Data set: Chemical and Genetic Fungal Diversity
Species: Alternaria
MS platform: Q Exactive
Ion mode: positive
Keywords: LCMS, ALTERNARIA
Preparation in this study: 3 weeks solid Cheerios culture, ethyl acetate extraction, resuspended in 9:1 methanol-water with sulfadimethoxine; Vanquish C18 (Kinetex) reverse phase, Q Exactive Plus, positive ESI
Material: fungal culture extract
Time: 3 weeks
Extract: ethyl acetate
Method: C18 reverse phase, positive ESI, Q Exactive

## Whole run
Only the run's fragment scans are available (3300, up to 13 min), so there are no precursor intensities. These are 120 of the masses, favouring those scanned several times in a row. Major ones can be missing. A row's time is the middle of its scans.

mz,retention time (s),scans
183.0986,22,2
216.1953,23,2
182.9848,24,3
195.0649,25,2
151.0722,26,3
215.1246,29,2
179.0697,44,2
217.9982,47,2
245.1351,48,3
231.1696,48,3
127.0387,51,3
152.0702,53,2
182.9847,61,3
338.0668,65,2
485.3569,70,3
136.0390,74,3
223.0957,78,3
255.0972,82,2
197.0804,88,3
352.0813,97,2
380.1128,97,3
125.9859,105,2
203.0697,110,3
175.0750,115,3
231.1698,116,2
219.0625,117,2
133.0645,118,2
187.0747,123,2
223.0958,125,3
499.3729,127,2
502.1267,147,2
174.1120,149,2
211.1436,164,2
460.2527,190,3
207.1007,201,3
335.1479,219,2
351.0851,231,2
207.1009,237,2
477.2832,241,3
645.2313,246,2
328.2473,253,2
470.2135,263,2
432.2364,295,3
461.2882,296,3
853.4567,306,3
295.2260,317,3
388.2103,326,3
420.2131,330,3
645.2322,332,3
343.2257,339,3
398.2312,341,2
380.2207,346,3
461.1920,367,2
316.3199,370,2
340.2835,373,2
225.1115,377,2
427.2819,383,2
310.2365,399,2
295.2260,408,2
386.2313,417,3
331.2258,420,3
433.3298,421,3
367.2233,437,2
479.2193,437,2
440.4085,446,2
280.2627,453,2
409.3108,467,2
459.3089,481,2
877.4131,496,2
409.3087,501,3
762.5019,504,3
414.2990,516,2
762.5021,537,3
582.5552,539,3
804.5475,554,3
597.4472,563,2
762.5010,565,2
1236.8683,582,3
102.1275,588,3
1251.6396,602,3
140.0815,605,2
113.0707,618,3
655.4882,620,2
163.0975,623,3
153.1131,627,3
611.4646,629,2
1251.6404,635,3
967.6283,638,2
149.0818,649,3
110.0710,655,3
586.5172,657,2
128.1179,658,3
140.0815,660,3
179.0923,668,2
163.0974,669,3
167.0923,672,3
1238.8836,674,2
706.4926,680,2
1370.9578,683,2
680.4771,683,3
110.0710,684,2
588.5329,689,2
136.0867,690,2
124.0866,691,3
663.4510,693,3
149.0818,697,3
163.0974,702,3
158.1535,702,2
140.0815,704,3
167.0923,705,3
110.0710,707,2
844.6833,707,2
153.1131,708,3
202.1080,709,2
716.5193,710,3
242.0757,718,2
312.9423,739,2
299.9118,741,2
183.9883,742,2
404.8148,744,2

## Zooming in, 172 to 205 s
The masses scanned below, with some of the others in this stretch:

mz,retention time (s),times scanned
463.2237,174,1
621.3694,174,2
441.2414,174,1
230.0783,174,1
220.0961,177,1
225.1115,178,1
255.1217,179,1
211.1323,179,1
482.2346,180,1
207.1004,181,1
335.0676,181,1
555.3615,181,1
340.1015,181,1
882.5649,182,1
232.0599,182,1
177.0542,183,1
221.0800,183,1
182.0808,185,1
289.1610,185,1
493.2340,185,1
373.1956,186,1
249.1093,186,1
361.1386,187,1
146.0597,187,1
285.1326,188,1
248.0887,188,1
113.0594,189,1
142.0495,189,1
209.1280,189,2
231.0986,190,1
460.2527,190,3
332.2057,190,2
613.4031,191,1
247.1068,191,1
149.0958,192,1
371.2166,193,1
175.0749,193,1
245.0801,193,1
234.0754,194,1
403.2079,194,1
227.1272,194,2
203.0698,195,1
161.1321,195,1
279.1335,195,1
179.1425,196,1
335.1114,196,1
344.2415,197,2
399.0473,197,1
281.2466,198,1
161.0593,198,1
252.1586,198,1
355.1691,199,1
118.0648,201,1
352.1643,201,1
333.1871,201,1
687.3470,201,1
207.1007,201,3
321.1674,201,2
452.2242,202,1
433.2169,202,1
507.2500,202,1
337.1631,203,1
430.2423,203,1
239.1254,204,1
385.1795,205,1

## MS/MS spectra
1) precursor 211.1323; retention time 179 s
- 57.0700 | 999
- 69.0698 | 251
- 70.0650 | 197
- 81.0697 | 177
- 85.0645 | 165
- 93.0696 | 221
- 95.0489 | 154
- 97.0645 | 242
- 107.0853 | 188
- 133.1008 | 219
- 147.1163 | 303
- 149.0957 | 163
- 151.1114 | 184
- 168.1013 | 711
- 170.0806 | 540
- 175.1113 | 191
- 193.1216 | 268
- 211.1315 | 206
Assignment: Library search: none. Formula: undetermined. Neutral losses: H2O to 193.1216, 2 H2O to 175.1113, C2H4O2 to 151.1114, CH2O2 + H2O to 147.1163. Fragments with one fitting formula: 151.1114 C10H15O+, 149.0957 C10H13O+, 147.1163 C11H15+, 133.1008 C10H13+, 107.0853 C8H11+, 97.0645 C6H9O+, 95.0489 C6H7O+, 93.0696 C7H9+, 85.0645 C5H9O+, 81.0697 C6H9+, 69.0698 C5H9+, 57.0700 C4H9+.

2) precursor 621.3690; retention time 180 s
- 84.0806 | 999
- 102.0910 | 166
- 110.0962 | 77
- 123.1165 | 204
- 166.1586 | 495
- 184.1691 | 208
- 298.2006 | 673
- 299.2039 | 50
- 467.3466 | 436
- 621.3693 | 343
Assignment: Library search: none. Formula candidates: C28H53N4O11+, score 0.23. Fragments with one fitting formula: 166.1586 C11H20N+, 123.1165 C9H15+, 110.0962 C7H12N+, 102.0910 C5H12NO+, 84.0806 C5H10N+. Commonly read as 84.0806 (lysine or pipecolate immonium), though other structures fit.

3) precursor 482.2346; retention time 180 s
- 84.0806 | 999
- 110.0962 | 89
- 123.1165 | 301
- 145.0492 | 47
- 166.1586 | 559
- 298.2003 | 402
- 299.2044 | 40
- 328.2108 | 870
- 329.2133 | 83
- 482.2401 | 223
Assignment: Ion C22H37NNaO9+, likely [M+Na]+ of C22H37NO9; structure open. This ion alone may not settle the call. Estimated probability 0.81.
Fragment ions: 84.0806 = C5H10N+ | 110.0962 = C7H12N+ | 123.1165 = C9H15+ | 145.0492 = C6H9O4+ | 166.1586 = C11H20N+ | 298.2003 = C16H28NO4+ | 328.2108 = C17H30NO5+ | 482.2401 = C22H37NNaO9+ (precursor)

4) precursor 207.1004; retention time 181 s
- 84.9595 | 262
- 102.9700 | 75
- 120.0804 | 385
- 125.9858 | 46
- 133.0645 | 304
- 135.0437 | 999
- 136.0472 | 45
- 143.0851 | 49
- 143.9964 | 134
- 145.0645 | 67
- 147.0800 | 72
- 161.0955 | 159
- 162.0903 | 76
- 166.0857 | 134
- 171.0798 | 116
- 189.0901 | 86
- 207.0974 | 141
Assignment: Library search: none. Formula: undetermined. Neutral losses: 2 H2O to 171.0798, CH2O2 to 161.0955.

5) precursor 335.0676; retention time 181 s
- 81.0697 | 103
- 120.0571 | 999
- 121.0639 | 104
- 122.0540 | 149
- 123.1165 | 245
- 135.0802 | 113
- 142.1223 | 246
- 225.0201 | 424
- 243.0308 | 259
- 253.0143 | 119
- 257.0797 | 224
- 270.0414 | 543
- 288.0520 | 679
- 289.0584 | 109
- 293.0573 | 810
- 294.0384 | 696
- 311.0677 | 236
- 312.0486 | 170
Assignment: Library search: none. Formula: undetermined. Neutral losses: C2H2O to 293.0573. Fragments with one fitting formula: 135.0802 C9H11O+, 123.1165 C9H15+, 81.0697 C6H9+.

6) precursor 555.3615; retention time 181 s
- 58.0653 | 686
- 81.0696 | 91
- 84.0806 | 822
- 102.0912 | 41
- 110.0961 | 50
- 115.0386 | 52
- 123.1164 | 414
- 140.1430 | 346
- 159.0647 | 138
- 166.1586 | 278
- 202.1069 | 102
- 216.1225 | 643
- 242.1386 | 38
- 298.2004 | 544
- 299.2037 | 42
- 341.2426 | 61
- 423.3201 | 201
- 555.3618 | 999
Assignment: Ion C29H51N2O8+, likely [M+H]+ of C29H50N2O8; structure open. Estimated probability 0.90.
Fragment ions: 58.0653 = C3H8N+ | 81.0696 = C6H9+ | 84.0806 = C5H10N+ | 102.0912 = C5H12NO+ | 110.0961 = C7H12N+ | 115.0386 = C5H7O3+ | 123.1164 = C9H15+ | 140.1430 = C9H18N+ | 159.0647 = C7H11O4+ | 166.1586 = C11H20N+ | 202.1069 = C9H16NO4+ | 216.1225 = C10H18NO4+ | 242.1386 = C12H20NO4+ | 298.2004 = C16H28NO4+ | 341.2426 = C18H33N2O4+ | 423.3201 = C24H43N2O4+ | 555.3618 = C29H51N2O8+ (precursor)

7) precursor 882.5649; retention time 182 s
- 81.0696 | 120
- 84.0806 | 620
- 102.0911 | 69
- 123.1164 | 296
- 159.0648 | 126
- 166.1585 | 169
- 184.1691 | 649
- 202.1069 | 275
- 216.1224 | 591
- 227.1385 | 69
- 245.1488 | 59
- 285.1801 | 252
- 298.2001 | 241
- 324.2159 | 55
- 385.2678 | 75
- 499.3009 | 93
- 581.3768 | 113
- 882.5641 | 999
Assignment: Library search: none. Formula: undetermined. Fragments with one fitting formula: 166.1585 C11H20N+, 159.0648 C7H11O4+, 123.1164 C9H15+, 102.0911 C5H12NO+, 84.0806 C5H10N+, 81.0696 C6H9+. Commonly read as 84.0806 (lysine or pipecolate immonium), though other structures fit.

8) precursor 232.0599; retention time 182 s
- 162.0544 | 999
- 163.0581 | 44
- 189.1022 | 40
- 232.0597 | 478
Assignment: Ion formula probably C12H10NO4+. This ion alone may not settle the call. Estimated probability 0.62.
Fragment ions: 162.0544 = C9H8NO2+ | 232.0597 = C12H10NO4+ (precursor)

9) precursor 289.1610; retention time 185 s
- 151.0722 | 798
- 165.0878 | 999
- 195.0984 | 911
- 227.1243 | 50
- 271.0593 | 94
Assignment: The ion is C10H21N6O4+. Estimated probability 0.95.
Fragment ions: 195.0984 = C7H11N6O+ | 227.1243 = C8H15N6O2+

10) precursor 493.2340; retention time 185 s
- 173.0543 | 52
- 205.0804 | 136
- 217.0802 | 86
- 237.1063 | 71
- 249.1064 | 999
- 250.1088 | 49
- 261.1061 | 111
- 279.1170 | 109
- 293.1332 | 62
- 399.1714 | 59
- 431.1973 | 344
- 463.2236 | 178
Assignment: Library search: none. Formula: undetermined. Neutral losses: CH2O to 463.2236.

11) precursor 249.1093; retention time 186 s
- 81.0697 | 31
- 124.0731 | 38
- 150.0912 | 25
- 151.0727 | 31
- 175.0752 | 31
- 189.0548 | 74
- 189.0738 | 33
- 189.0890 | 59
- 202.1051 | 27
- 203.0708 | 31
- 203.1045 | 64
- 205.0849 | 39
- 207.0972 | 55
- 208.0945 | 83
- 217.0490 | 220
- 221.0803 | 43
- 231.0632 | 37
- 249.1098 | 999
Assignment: The ion is C12H18NaO4+. This ion alone may not settle the call.

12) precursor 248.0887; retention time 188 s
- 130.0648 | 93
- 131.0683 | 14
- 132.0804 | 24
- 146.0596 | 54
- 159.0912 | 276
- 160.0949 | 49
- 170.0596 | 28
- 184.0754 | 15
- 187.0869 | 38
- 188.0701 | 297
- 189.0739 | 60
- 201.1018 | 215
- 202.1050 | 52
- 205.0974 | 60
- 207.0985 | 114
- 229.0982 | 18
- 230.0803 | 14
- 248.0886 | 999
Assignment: Ion formula probably C11H15NNaO4+. This scan alone may not settle the call.

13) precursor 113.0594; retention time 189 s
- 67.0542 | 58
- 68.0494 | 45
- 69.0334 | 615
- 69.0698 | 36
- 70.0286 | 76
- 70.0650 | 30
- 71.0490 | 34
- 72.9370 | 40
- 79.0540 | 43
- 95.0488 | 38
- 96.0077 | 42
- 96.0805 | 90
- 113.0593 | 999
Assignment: [M+H-H2O]+ of C6H10O3; best candidate, uncertain: (Hydroxyethyl)methacrylate, C=C(C)C(=O)OCCO. Estimated probability 0.66.
Structure candidates for C6H10O3 [M+H-H2O]+, most likely first: (Hydroxyethyl)methacrylate, C=C(C)C(=O)OCCO, p=66% | not listed, p=34%
Fragment ions: 67.0542 = C5H7+ | 69.0334 = C4H5O+ | 69.0698 = C5H9+ | 71.0490 = C4H7O+ | 95.0488 = C6H7O+ | 113.0593 = C6H9O2+ (precursor)

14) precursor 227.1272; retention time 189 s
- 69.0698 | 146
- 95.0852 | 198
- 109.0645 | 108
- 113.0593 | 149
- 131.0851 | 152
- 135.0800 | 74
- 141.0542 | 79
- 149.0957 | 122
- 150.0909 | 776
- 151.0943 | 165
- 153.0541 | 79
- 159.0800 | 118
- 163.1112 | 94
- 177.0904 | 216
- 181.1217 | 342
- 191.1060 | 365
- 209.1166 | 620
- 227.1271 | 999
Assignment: Ion C12H19O4+, likely [M+H]+ of C12H18O4; structure open. Estimated probability 0.97.
Fragment ions: 69.0698 = C5H9+ | 95.0852 = C7H11+ | 109.0645 = C7H9O+ | 113.0593 = C6H9O2+ | 131.0851 = C10H11+ | 135.0800 = C9H11O+ | 141.0542 = C7H9O3+ | 149.0957 = C10H13O+ | 153.0541 = C8H9O3+ | 159.0800 = C11H11O+ | 163.1112 = C11H15O+ | 177.0904 = C11H13O2+ | 181.1217 = C11H17O2+ | 191.1060 = C12H15O2+ | 209.1166 = C12H17O3+ | 227.1271 = C12H19O4+ (precursor)

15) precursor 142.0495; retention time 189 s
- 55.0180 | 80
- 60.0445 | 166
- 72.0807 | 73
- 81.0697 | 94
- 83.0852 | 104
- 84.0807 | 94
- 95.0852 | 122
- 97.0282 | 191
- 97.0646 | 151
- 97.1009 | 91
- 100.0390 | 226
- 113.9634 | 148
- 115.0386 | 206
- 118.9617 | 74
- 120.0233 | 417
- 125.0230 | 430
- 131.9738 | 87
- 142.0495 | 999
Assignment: Ion formula probably C6H8NO3+. This scan alone may not settle the call.

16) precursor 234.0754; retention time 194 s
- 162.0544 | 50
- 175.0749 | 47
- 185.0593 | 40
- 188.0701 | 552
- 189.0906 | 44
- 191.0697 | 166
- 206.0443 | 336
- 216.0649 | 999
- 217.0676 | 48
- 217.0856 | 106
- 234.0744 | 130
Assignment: Ion C12H12NO4+, likely [M+H]+ of C12H11NO4; structure open. Estimated probability 0.94.
Fragment ions: 162.0544 = C9H8NO2+ | 175.0749 = C11H11O2+ | 188.0701 = C11H10NO2+ | 191.0697 = C11H11O3+ | 206.0443 = C10H8NO4+ | 216.0649 = C12H10NO3+ | 234.0744 = C12H12NO4+ (precursor)

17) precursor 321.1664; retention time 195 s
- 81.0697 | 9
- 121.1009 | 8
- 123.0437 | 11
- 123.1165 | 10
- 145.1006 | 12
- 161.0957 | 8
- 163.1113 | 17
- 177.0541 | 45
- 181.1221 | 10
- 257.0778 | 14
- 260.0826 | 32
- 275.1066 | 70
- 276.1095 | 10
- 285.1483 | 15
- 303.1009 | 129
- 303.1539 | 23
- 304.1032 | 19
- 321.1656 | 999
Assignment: Ion formula probably C16H26NaO5+. This scan alone may not settle the call.

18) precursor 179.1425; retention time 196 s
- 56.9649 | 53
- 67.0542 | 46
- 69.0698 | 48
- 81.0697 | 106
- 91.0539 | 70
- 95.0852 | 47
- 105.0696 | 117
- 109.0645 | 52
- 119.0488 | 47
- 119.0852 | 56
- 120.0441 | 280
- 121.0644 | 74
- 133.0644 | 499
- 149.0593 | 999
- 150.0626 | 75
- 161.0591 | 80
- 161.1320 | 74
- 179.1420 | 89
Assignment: The ion is C12H19O+. This scan alone may not settle the call. Some main peaks are unassigned, so the spectrum may be mixed.

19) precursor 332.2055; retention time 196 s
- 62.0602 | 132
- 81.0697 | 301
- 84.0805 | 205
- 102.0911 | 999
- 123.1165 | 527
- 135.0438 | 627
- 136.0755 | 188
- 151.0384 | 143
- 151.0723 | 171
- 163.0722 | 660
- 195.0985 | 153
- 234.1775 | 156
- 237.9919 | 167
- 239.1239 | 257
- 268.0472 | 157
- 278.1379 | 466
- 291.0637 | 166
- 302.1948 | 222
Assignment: Ion formula probably C16H30NO6+. Estimated probability 0.59.
Fragment ions: 62.0602 = C2H8NO+ | 81.0697 = C6H9+ | 84.0805 = C5H10N+ | 102.0911 = C5H12NO+ | 123.1165 = C9H15+ | 135.0438 = C8H7O2+ | 136.0755 = C8H10NO+ | 151.0384 = C8H7O3+ | 302.1948 = C15H28NO5+

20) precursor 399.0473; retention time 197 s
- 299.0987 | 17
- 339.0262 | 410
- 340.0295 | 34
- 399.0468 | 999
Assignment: Ion formula probably C15H18Cl2N2NaO5+. This ion alone may not settle the call. Estimated probability 0.72.
Fragment ions: 299.0987 = C14H16N2NaO4+ | 339.0262 = C13H14Cl2N2NaO3+ | 399.0468 = C15H18Cl2N2NaO5+ (precursor)

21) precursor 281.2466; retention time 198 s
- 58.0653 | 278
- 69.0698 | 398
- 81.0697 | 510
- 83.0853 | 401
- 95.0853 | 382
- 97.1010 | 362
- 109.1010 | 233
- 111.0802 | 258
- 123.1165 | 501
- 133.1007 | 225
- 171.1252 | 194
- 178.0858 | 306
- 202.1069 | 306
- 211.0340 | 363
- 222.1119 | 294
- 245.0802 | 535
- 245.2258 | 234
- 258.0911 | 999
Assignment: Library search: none. Formula: undetermined. Neutral losses: 2 H2O to 245.2258. Fragments with one fitting formula: 123.1165 C9H15+, 111.0802 C7H11O+, 109.1010 C8H13+, 97.1010 C7H13+, 95.0853 C7H11+, 83.0853 C6H11+, 81.0697 C6H9+, 69.0698 C5H9+, 58.0653 C3H8N+.

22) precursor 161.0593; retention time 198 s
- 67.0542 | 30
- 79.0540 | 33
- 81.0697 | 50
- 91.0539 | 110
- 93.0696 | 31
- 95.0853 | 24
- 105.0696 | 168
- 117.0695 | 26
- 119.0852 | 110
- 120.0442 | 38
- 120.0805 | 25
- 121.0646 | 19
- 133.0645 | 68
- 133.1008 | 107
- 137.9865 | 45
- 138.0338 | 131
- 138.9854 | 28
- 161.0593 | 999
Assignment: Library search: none. Formula: undetermined. Neutral losses: CO to 133.0645, CO2 to 117.0695. Fragments with one fitting formula: 121.0646 C8H9O+, 117.0695 C9H9+, 105.0696 C8H9+, 95.0853 C7H11+, 91.0539 C7H7+, 81.0697 C6H9+, 79.0540 C6H7+, 67.0542 C5H7+. Commonly read as 91.0539 (benzyl or tropylium), though other structures fit.

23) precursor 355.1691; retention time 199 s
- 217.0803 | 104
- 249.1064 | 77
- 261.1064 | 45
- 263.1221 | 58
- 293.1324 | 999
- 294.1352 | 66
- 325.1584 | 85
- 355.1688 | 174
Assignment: Ion formula probably C12H24N6NaO5+. Estimated probability 0.67.
Structure candidates for C12H24N6O5 [M+Na]+, most likely first: COCN(COC)c1nc(NCO)nc(N(COC)COC)n1, p=20% | COCNc1nc(N(CO)COC)nc(N(COC)COC)n1, p=15% | not listed, p=65%
Fragment ions: 217.0803 = C6H11N5O4+• | 249.1064 = C8H14N6NaO2+ | 263.1221 = C9H16N6NaO2+ | 293.1324 = C10H18N6NaO3+ | 325.1584 = C11H22N6NaO4+ | 355.1688 = C12H24N6NaO5+ (precursor)

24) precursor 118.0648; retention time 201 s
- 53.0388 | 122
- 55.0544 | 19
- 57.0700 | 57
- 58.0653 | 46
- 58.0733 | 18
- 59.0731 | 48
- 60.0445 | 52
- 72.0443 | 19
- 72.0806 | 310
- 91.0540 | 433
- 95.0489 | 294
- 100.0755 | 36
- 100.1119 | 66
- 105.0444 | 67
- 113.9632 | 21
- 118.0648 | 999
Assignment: Ion formula probably C8H8N+.

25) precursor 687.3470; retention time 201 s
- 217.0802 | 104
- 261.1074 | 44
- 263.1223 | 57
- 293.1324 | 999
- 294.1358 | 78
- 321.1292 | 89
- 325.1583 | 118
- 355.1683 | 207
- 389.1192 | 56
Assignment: [2M+Na]+ of C12H24N6O5; a weak lead is COCN(COC)c1nc(NCO)nc(N(COC)COC)n1 or something close to it. This ion alone may not settle the call. Estimated probability 0.51.
Fragment ions: 217.0802 = C7H10N6NaO+ | 261.1074 = C10H17N2O6+

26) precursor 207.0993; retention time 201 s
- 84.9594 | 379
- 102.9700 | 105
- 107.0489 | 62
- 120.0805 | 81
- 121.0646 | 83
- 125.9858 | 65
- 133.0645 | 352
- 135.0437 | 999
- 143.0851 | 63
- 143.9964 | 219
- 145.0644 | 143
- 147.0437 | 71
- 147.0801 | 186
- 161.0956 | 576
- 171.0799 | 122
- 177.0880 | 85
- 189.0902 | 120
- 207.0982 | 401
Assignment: Ion formula probably C10H16NaO3+. This scan alone may not settle the call.

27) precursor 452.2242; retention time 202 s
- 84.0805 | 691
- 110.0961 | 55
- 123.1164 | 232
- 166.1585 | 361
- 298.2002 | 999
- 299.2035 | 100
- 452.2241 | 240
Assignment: [M+Na]+ of C21H35NO8; best candidate, uncertain: COC(=O)CCC(=O)OCCN1C(C)(C)CC(OC(=O)CCC(=O)OC)CC1(C)C. Estimated probability 0.52.
Structure candidates for C21H35NO8 [M+Na]+, most likely first: COC(=O)CCC(=O)OCCN1C(C)(C)CC(OC(=O)CCC(=O)OC)CC1(C)C, p=52% | not listed, p=48%
Fragment ions: 84.0805 = C5H10N+ | 110.0961 = C7H12N+ | 123.1164 = C9H15+ | 166.1585 = C11H20N+ | 298.2002 = C16H28NO4+ | 452.2241 = C21H35NNaO8+ (precursor)

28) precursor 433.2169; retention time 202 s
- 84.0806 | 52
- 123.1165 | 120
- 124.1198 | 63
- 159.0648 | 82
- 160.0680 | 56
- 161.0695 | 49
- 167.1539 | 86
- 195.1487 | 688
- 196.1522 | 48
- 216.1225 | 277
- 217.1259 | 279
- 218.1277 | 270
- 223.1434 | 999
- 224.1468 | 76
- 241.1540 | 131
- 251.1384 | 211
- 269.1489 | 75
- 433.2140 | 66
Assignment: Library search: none. Formula: undetermined. Fragments with one fitting formula: 167.1539 C10H19N2+, 159.0648 C7H11O4+, 123.1165 C9H15+, 84.0806 C5H10N+.

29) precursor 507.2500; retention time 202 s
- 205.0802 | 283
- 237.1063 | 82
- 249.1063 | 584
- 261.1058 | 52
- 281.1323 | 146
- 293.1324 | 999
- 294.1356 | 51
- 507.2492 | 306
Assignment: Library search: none. Formula: undetermined.

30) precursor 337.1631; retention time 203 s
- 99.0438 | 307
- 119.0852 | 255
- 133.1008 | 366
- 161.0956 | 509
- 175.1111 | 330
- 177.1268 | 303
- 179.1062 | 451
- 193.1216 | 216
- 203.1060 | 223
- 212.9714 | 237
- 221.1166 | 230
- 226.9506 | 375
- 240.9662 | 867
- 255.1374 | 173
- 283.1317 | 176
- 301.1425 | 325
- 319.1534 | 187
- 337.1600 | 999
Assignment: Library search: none. Formula: undetermined. Neutral losses: H2O to 319.1534, 2 H2O to 301.1425, 3 H2O to 283.1317, C6H10O5 to 175.1111. Fragments with one fitting formula: 133.1008 C10H13+, 119.0852 C9H11+, 99.0438 C5H7O2+.

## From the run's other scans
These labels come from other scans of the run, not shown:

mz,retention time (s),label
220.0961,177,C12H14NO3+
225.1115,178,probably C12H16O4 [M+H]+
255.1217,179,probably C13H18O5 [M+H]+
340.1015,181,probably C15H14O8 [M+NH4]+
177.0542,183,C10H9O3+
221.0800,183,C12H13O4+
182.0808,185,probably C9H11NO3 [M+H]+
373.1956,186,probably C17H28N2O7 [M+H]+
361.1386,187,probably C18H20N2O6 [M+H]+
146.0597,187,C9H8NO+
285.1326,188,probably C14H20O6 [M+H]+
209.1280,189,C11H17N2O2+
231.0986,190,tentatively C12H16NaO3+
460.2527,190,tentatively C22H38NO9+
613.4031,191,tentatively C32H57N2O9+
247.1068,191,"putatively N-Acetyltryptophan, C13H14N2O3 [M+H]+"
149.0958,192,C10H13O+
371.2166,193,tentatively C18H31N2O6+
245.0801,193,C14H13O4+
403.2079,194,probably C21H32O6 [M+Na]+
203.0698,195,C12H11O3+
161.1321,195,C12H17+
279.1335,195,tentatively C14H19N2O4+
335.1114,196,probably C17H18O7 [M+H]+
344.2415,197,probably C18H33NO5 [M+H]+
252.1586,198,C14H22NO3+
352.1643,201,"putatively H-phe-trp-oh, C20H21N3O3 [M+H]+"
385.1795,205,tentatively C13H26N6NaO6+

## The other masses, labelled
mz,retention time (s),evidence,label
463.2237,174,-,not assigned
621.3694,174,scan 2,not assigned
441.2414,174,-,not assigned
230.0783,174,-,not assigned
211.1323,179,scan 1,not assigned
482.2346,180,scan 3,probably C22H37NO9 [M+Na]+
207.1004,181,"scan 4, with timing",probably [M+H-H2O]+ of the molecule that gives 225.1115 (C12H16O4)
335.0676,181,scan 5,not assigned
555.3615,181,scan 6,probably C29H50N2O8 [M+H]+
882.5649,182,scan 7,not assigned
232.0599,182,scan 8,tentatively C12H10NO4+
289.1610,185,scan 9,C10H21N6O4+
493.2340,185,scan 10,not assigned
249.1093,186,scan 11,probably C12H18NaO4+
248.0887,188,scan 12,tentatively C11H15NNaO4+
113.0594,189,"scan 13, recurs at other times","tentatively (Hydroxyethyl)methacrylate, C6H10O3 [M+H-H2O]+, usually a lab contaminant (perhaps background, or a peak's tail)"
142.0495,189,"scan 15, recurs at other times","tentatively C6H8NO3+ (perhaps background, or a peak's tail)"
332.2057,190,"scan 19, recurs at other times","tentatively C16H30NO6+ (perhaps background, or a peak's tail)"
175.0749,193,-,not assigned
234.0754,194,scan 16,probably C12H11NO4 [M+H]+
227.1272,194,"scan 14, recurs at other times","probably C12H18O4 [M+H]+ (perhaps background, or a peak's tail)"
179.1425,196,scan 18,probably C12H19O+ (the spectrum may be mixed)
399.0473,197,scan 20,tentatively C15H18Cl2N2NaO5+
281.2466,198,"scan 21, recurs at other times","not assigned (perhaps background, or a peak's tail)"
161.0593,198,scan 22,not assigned
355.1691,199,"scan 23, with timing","probably [M+Na]+ of the molecule that gives 687.3470 (tentatively COCN(COC)c1nc(NCO)nc(N(COC)COC)n1 or an isomer), usually a lab contaminant"
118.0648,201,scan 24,tentatively C8H8N+
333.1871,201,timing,"probably [M+H]+ of the molecule that gives 687.3470 (tentatively COCN(COC)c1nc(NCO)nc(N(COC)COC)n1 or an isomer), usually a lab contaminant"
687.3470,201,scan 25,"tentatively COCN(COC)c1nc(NCO)nc(N(COC)COC)n1 or an isomer, C12H24N6O5 [2M+Na]+, usually a lab contaminant"
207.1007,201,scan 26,tentatively C10H16NaO3+
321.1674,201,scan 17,tentatively C16H26NaO5+
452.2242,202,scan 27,"tentatively COC(=O)CCC(=O)OCCN1C(C)(C)CC(OC(=O)CCC(=O)OC)CC1(C)C, C21H35NO8 [M+Na]+, usually a lab contaminant"
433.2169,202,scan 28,not assigned
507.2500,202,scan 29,not assigned
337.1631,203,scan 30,not assigned
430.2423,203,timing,"probably [M+H]+ of the molecule that gives 452.2242 (C21H35NO8), usually a lab contaminant"
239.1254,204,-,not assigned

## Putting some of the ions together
- At 178 s, 2 masses probably come from one molecule, C12H16O4: 225.1115 [M+H]+ and 207.1004 [M+H-H2O]+.
- At 201 s, 3 masses probably come from one molecule, tentatively COCN(COC)c1nc(NCO)nc(N(COC)COC)n1 or an isomer (C12H24N6O5), usually a lab contaminant: 687.3470 [2M+Na]+, 333.1871 [M+H]+ and 355.1691 [M+Na]+.
- At 202 s, 2 masses probably come from one molecule, tentatively COC(=O)CCC(=O)OCCN1C(C)(C)CC(OC(=O)CCC(=O)OC)CC1(C)C (C21H35NO8), usually a lab contaminant: 452.2242 [M+Na]+ and 430.2423 [M+H]+.